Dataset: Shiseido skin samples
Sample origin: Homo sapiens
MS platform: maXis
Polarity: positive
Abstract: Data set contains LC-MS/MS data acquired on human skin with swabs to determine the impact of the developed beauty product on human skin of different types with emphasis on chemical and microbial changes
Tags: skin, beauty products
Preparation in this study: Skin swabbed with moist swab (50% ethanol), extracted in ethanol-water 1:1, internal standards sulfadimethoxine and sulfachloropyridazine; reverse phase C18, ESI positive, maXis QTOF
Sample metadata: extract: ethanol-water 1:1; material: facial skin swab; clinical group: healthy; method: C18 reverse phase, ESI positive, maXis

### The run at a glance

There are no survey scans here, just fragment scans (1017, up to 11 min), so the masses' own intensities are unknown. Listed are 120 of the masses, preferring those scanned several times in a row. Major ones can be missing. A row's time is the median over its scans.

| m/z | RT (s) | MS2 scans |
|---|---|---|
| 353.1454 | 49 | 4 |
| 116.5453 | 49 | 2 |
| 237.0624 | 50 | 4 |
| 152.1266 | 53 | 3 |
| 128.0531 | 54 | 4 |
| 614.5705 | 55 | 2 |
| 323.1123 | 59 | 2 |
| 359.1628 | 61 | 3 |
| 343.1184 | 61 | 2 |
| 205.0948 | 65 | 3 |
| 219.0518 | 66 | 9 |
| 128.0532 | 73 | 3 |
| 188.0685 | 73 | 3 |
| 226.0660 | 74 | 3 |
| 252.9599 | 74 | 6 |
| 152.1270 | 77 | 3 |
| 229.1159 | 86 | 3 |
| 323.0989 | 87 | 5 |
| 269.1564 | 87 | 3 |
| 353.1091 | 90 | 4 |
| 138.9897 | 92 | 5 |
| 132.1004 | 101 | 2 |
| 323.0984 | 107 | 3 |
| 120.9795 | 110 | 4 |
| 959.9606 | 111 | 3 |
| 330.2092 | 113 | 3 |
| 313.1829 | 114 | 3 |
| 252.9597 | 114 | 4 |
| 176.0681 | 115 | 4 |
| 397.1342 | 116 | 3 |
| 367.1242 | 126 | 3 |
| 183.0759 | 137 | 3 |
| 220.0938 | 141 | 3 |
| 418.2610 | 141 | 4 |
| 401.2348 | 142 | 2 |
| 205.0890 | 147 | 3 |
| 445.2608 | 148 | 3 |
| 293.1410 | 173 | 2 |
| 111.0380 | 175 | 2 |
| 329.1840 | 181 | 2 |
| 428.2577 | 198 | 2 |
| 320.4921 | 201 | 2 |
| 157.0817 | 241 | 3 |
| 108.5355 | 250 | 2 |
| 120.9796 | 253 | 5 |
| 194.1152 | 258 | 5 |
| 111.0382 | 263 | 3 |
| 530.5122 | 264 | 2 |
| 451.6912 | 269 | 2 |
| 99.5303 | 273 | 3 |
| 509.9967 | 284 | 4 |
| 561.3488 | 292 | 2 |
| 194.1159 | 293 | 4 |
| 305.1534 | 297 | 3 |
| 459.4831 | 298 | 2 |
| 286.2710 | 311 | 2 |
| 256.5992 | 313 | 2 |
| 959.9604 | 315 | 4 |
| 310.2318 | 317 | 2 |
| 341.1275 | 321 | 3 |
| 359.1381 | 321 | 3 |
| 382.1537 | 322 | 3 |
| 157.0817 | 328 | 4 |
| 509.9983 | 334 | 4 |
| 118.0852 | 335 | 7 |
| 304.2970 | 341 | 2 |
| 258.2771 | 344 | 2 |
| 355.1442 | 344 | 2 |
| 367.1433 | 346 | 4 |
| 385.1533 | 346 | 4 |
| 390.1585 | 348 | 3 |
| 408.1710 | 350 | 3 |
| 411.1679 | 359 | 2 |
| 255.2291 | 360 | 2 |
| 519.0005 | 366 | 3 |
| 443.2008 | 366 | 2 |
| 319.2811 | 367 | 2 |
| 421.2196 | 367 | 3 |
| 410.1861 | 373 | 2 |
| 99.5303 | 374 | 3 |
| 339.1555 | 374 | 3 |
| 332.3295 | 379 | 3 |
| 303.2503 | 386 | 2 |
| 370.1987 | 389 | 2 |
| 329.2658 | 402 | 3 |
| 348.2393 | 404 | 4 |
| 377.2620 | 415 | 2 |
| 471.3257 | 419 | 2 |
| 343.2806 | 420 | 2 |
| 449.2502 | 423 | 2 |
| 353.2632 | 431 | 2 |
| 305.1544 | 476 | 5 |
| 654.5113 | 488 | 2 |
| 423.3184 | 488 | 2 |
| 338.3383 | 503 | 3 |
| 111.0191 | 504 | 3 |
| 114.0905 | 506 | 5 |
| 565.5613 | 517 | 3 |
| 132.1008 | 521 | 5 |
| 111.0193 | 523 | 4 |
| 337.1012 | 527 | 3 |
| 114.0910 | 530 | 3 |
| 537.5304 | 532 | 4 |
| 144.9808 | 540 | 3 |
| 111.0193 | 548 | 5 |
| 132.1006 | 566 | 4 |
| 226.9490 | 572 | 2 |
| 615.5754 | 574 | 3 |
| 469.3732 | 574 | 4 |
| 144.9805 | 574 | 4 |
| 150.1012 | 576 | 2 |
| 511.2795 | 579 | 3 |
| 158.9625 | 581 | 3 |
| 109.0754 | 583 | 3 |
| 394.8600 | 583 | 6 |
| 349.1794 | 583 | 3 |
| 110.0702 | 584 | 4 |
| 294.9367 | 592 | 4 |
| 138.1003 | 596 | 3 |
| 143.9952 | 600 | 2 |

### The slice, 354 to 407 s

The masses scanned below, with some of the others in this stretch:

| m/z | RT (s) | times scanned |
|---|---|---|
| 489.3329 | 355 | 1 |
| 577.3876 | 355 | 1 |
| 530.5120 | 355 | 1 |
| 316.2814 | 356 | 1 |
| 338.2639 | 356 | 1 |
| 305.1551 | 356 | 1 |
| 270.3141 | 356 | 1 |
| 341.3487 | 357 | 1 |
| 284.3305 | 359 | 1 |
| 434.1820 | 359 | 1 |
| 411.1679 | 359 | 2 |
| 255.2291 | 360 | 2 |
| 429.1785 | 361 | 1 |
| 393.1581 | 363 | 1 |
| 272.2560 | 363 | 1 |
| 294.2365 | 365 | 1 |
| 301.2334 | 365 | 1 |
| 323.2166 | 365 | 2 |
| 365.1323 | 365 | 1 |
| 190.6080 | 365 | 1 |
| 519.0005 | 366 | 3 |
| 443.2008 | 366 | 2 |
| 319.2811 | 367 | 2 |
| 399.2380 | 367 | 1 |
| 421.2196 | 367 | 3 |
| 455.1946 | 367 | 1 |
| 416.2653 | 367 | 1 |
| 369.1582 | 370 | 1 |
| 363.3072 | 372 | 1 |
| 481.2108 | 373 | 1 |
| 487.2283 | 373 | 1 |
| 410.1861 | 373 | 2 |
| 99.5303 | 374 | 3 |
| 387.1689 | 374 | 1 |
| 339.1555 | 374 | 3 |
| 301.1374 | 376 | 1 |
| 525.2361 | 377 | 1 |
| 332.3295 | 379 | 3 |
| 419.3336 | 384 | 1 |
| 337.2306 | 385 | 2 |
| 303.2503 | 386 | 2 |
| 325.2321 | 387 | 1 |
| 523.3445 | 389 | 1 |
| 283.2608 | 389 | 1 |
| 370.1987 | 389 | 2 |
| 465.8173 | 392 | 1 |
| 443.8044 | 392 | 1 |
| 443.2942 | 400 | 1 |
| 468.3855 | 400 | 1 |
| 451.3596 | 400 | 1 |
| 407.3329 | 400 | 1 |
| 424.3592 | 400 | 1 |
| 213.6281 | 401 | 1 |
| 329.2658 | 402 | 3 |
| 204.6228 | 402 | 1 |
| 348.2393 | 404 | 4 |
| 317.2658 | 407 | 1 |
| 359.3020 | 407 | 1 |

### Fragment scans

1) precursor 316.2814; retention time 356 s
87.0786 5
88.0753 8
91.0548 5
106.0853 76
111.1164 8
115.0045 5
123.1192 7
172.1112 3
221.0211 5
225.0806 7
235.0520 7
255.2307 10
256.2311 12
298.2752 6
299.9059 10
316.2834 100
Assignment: Ion formula probably C18H38NO3+. (p = 0.76).
Peaks:
  m/z 88.0753 C4H10NO+
  m/z 91.0548 C7H7+
  m/z 106.0853 C4H12NO2+
  m/z 111.1164 C8H15+
  m/z 255.2307 C16H31O2+ (C2H7NO lost)
  m/z 298.2752 C18H36NO2+ (H2O lost)
  m/z 316.2834 precursor
Chance of each structure for C18H37NO3 [M+H]+:
  0.34 N,N-bis(2-hydroxyethyl)tetradecanamide, CCCCCCCCCCCCCC(=O)N(CCO)CCO
  0.66 none of these

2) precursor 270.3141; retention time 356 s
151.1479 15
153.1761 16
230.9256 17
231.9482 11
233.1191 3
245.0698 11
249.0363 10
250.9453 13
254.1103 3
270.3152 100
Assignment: Ion formula probably C18H40N+. A better scan would help confirm this.

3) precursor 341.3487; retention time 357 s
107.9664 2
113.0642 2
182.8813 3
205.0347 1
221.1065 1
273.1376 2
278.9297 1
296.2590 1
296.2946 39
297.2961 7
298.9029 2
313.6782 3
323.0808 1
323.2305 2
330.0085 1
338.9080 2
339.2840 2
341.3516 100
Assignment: Ion formula probably C21H45N2O+. A better scan would help confirm this. (p = 0.70).
Peaks:
  m/z 296.2946 C19H38NO+ (C2H7N lost)
  m/z 341.3516 precursor
Chance of each structure for C21H44N2O [M+H]+:
  0.28 N-[3-(dimethylamino)propyl]hexadecanamide, CCCCCCCCCCCCCCCC(=O)NCCCN(C)C
  0.03 N-[2-(dimethylamino)ethyl]heptadecanamide, CCCCCCCCCCCCCCCCC(=O)NCCN(C)C
  0.69 none of these

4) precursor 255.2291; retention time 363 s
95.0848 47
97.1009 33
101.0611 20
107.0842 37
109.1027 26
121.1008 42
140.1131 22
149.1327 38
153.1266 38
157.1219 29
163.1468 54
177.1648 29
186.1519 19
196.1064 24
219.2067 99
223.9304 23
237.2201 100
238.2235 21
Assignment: The ion is C16H31O2+. A better scan would help confirm this.

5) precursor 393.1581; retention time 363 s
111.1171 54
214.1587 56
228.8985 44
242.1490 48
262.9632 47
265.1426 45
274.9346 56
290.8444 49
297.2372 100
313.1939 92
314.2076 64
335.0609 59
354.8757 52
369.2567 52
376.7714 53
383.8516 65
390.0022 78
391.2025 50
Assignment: Neutral losses: HPO3 to 313.1939. By mass alone: 111.1171 C8H15+. Formula: undetermined. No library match.

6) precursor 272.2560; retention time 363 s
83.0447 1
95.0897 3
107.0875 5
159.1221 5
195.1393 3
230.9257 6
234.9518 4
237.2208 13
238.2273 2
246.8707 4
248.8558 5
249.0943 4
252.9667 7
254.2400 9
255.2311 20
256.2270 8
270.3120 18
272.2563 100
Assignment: The ion is C16H34NO2+. A better scan would help confirm this.

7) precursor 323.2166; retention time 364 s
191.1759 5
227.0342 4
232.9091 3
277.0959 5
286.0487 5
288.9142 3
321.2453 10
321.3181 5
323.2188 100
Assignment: Ion formula probably C17H32NaO4+. Another ion of the same compound would help confirm this.

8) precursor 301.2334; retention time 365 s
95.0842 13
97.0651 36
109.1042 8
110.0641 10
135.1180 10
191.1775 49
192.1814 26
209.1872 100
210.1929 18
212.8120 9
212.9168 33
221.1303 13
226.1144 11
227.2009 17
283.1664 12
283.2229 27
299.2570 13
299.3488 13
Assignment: Neutral losses: H2O to 283.2229. Formula: undetermined. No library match.

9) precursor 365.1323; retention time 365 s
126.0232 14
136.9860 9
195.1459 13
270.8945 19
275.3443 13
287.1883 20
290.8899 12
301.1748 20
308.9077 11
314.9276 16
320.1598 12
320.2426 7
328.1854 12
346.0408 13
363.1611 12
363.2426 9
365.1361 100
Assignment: Ion formula probably C20H22NaO5+. Another ion of the same compound would help confirm this. Some main peaks are unassigned, so the spectrum may be mixed.

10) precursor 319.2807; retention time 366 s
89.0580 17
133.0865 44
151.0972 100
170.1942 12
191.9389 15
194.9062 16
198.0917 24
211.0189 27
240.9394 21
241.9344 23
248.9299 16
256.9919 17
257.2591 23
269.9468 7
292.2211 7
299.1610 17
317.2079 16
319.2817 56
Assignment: The ion is C18H39O4+. A better scan would help confirm this.

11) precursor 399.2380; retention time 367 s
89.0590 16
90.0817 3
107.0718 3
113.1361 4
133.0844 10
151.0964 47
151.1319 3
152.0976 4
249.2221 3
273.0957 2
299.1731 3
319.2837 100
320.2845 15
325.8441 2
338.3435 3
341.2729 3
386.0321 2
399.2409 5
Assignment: Tentatively 2-[2-(2-dodecoxyethoxy)ethoxy]ethyl hydrogen sulfate, CCCCCCCCCCCCOCCOCCOCCOS(=O)(=O)O or a related isomer (C18H38O7S, [M+H]+). (p = 0.55).
Peaks:
  m/z 89.0590 C4H9O2+
  m/z 133.0844 C6H13O3+
  m/z 151.0964 C6H15O4+
  m/z 319.2837 C18H39O4+ (SO3 lost)
  m/z 399.2409 precursor

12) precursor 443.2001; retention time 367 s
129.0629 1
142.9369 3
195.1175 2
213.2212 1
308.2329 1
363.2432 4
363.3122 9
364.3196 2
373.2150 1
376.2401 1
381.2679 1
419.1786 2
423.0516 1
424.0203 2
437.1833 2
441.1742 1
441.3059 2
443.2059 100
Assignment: Appears at about the same time as scan 11, and together they fit one molecule, C18H38O7S, as [M+H]+ there and [M+2Na-H]+ here. Going by this scan only: Neutral losses: SO3 to 363.2432. Formula: undetermined. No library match.

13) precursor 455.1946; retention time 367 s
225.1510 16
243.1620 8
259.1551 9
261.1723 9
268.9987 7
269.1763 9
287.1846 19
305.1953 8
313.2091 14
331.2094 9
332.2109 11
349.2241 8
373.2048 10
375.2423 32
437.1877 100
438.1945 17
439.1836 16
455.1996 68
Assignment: Neutral losses: H2O to 437.1877. Formula candidates: C19H37O8P2+ 0.79. If right, neutral C19H36O8P2, [M+H]+. Under C19H37O8P2+: fragment formulas: 437.1877 C19H35O7P2+, 287.1846 C15H27O5+, 269.1763 C15H25O4+, 268.9987 C7H11O7P2+, 261.1723 C13H25O5+, 259.1551 C13H23O5+. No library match.

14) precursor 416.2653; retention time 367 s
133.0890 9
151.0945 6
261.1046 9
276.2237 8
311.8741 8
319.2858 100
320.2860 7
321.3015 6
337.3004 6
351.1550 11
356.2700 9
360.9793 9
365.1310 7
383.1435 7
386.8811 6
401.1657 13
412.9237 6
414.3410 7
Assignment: Appears at about the same time as scan 11, and together they fit one molecule, C18H38O7S, as [M+H]+ there and [M+NH4]+ here. Tentatively 2-[2-(2-dodecoxyethoxy)ethoxy]ethyl hydrogen sulfate, CCCCCCCCCCCCOCCOCCOCCOS(=O)(=O)O or a related isomer (C18H38O7S, [M+NH4]+). A better scan would help confirm this. (p = 0.66).
Peaks:
  m/z 319.2858 C18H39O4+ (H3NO3S lost)

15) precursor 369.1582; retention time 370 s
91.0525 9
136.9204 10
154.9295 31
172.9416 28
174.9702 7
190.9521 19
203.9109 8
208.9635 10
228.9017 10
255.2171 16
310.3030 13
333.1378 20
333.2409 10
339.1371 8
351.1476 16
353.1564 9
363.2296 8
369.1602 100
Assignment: Neutral losses: H2O to 351.1476, 2 H2O to 333.1378. Formula: undetermined. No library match.

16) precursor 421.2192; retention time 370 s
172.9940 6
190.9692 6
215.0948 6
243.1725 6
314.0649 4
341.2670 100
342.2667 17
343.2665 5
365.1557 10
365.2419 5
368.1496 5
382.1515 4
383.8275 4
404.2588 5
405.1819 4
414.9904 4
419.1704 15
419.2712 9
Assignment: Comes out with scan 11, and together they fit one molecule, C18H38O7S, as [M+H]+ there and [M+Na]+ here. That would make the ion C18H38NaO7S+.
Peaks:
  m/z 341.2670 C18H38NaO4+ (SO3 lost)
Chance of each structure for C18H38O7S [M+Na]+:
  0.35 2-[2-(2-dodecoxyethoxy)ethoxy]ethyl hydrogen sulfate, CCCCCCCCCCCCOCCOCCOCCOS(=O)(=O)O
  0.65 none of these

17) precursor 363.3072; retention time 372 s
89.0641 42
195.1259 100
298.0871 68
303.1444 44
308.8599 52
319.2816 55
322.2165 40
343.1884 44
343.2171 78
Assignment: Ion formula probably C20H43O5+. A better scan would help confirm this. Some main peaks are unassigned, so the spectrum may be mixed.

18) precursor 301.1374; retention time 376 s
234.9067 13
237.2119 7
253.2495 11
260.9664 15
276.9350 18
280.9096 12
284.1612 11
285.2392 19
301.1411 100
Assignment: The ion is C16H22NaO4+. Another ion of the same compound would help confirm this.

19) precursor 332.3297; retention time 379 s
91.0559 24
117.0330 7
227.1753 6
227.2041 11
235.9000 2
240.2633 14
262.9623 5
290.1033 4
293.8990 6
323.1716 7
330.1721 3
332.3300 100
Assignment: Tentatively Benzyl-dimethyl-tetradecylammonium, CCCCCCCCCCCCCC[N+](C)(C)Cc1ccccc1 or a related isomer (C23H42N, [M]+).

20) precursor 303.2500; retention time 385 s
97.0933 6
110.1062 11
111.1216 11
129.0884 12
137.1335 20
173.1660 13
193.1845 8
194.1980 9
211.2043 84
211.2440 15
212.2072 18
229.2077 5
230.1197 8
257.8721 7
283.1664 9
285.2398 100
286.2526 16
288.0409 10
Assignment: Tentatively the lipid MG 14:0 (C17H34O4, [M+H]+). A better scan would help confirm this. (p = 0.53).
Peaks:
  m/z 137.1335 C10H17+
  m/z 211.2043 C14H27O+ (C3H8O3 lost)
  m/z 211.2440 C15H31+ (C2H4O4 lost)
  m/z 285.2398 C17H33O3+ (H2O lost)

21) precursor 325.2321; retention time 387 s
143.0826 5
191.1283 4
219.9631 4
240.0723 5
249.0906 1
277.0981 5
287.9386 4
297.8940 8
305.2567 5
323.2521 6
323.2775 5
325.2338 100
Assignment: Elutes with scan 20, and together they fit one molecule, C17H34O4, as [M+H]+ there and [M+Na]+ here. The ion is then C17H34NaO4+.

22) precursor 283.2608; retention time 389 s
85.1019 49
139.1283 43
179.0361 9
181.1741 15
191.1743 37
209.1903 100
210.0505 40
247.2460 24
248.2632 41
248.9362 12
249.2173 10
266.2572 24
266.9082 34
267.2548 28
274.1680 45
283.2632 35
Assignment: Ion formula probably C18H35O2+. A better scan would help confirm this. Some main peaks are unassigned, so the spectrum may be mixed.

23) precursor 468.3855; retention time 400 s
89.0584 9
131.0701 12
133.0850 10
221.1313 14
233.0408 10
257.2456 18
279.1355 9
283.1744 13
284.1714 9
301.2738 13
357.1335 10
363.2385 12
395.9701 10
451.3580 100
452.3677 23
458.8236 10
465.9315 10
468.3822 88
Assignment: Neutral losses: NH3 to 451.3580. By mass alone: 89.0584 C4H9O2+. Formula candidates: C26H50N3O4+ 0.20. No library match.

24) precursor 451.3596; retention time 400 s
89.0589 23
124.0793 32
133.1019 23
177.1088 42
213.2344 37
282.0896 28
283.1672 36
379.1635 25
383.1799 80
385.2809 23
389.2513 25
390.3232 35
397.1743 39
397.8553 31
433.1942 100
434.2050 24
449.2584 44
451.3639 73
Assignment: Ion formula probably C24H51O7+. A better scan would help confirm this. Some main peaks are unassigned, so the spectrum may be mixed.

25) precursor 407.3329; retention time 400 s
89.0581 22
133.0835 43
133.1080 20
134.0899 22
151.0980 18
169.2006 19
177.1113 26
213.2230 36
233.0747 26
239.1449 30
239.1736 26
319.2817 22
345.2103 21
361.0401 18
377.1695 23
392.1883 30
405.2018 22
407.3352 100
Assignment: The ion is C22H47O6+. A better scan would help confirm this. Some main peaks are unassigned, so the spectrum may be mixed.

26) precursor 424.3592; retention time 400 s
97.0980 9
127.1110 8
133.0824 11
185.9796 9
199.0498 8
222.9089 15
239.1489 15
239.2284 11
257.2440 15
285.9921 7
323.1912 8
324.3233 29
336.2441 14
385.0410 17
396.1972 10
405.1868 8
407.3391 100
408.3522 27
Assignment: Formula candidates: C26H50NOS+ 0.10. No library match.

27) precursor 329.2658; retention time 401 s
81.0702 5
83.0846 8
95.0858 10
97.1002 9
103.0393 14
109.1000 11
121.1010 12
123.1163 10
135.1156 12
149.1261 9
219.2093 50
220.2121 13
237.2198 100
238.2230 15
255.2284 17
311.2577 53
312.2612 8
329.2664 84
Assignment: Probably MG 16:1, C19H36O4, as [M+H]+. (p = 0.76).
Peaks:
  m/z 81.0702 C6H9+
  m/z 83.0846 C6H11+
  m/z 95.0858 C7H11+
  m/z 97.1002 C7H13+
  m/z 103.0393 C4H7O3+
  m/z 109.1000 C8H13+
  m/z 121.1010 C9H13+
  m/z 123.1163 C9H15+
  m/z 135.1156 C10H15+
  m/z 219.2093 C16H27+
  m/z 237.2198 C16H29O+ (C3H8O3 lost)
  m/z 311.2577 C19H35O3+ (H2O lost)
  m/z 329.2664 precursor

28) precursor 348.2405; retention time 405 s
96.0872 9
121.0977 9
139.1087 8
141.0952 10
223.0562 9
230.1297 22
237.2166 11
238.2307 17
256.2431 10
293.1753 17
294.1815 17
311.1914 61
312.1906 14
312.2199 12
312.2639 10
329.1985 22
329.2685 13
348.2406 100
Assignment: Neutral losses: HCl to 312.2639, 2 H2O to 312.2199. Formula: undetermined. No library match.

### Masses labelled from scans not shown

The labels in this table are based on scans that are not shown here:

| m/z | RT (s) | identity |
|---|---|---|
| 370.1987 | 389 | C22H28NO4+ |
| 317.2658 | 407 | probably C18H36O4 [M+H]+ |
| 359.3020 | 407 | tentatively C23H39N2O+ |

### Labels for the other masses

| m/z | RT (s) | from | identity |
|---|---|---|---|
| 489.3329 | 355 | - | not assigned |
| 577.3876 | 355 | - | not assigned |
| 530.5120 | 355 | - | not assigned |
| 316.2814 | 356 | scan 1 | tentatively C18H38NO3+ |
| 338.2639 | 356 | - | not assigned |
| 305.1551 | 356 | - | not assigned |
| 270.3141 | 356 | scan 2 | tentatively C18H40N+ |
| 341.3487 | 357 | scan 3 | tentatively C21H45N2O+ |
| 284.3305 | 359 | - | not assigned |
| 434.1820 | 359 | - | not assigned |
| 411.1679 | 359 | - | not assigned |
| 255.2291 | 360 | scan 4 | probably C16H31O2+ |
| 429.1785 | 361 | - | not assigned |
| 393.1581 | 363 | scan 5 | not assigned |
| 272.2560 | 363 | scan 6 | probably C16H34NO2+ |
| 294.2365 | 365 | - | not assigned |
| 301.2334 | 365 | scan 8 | not assigned |
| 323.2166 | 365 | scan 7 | tentatively C17H32NaO4+ |
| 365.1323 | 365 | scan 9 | tentatively C20H22NaO5+ (the spectrum may be mixed) |
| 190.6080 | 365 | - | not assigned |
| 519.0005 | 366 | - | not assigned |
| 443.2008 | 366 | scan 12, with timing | probably [M+2Na-H]+ of the molecule that gives 399.2380 (C18H38O7S), usually a lab contaminant |
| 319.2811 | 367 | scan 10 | probably C18H39O4+ |
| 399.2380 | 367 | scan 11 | tentatively 2-[2-(2-dodecoxyethoxy)ethoxy]ethyl hydrogen sulfate or an isomer, C18H38O7S [M+H]+, usually a lab contaminant |
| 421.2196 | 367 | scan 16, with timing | probably [M+Na]+ of the molecule that gives 399.2380 (C18H38O7S), usually a lab contaminant |
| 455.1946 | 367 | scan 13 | not assigned |
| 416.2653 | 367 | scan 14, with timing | probably [M+NH4]+ of the molecule that gives 399.2380 (C18H38O7S), usually a lab contaminant |
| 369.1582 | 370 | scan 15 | not assigned |
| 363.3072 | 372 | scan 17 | tentatively C20H43O5+ (the spectrum may be mixed) |
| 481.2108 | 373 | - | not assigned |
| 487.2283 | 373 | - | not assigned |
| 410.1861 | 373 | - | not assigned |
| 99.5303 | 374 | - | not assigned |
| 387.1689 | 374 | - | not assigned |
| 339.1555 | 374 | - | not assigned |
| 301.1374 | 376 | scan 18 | probably C16H22NaO4+ |
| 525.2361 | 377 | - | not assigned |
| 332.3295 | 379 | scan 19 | tentatively Benzyl-dimethyl-tetradecylammonium or an isomer, C23H42N [M]+, usually a lab contaminant |
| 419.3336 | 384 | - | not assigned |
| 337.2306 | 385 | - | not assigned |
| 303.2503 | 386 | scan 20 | tentatively MG 14:0, C17H34O4 [M+H]+ |
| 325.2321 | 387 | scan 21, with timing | probably [M+Na]+ of the molecule that gives 303.2503 (tentatively MG 14:0) |
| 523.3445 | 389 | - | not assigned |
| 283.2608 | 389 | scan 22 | tentatively C18H35O2+ (the spectrum may be mixed) |
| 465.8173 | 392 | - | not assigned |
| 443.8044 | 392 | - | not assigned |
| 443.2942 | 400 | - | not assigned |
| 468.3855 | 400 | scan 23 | not assigned |
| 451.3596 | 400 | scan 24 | tentatively C24H51O7+ (the spectrum may be mixed) |
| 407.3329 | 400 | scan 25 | probably C22H47O6+ (the spectrum may be mixed) |
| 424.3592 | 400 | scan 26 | not assigned |
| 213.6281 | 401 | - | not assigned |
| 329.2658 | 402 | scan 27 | likely MG 16:1, C19H36O4 [M+H]+ |
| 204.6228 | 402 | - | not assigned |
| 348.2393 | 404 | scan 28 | not assigned |

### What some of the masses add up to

- At 367 s, 4 masses probably come from one molecule, tentatively 2-[2-(2-dodecoxyethoxy)ethoxy]ethyl hydrogen sulfate or an isomer (C18H38O7S), usually a lab contaminant: 399.2380 [M+H]+, 421.2196 [M+Na]+, 416.2653 [M+NH4]+ and 443.2008 [M+2Na-H]+.
- At 386 s, 2 masses probably come from one molecule, tentatively MG 14:0 (C17H34O4): 303.2503 [M+H]+ and 325.2321 [M+Na]+.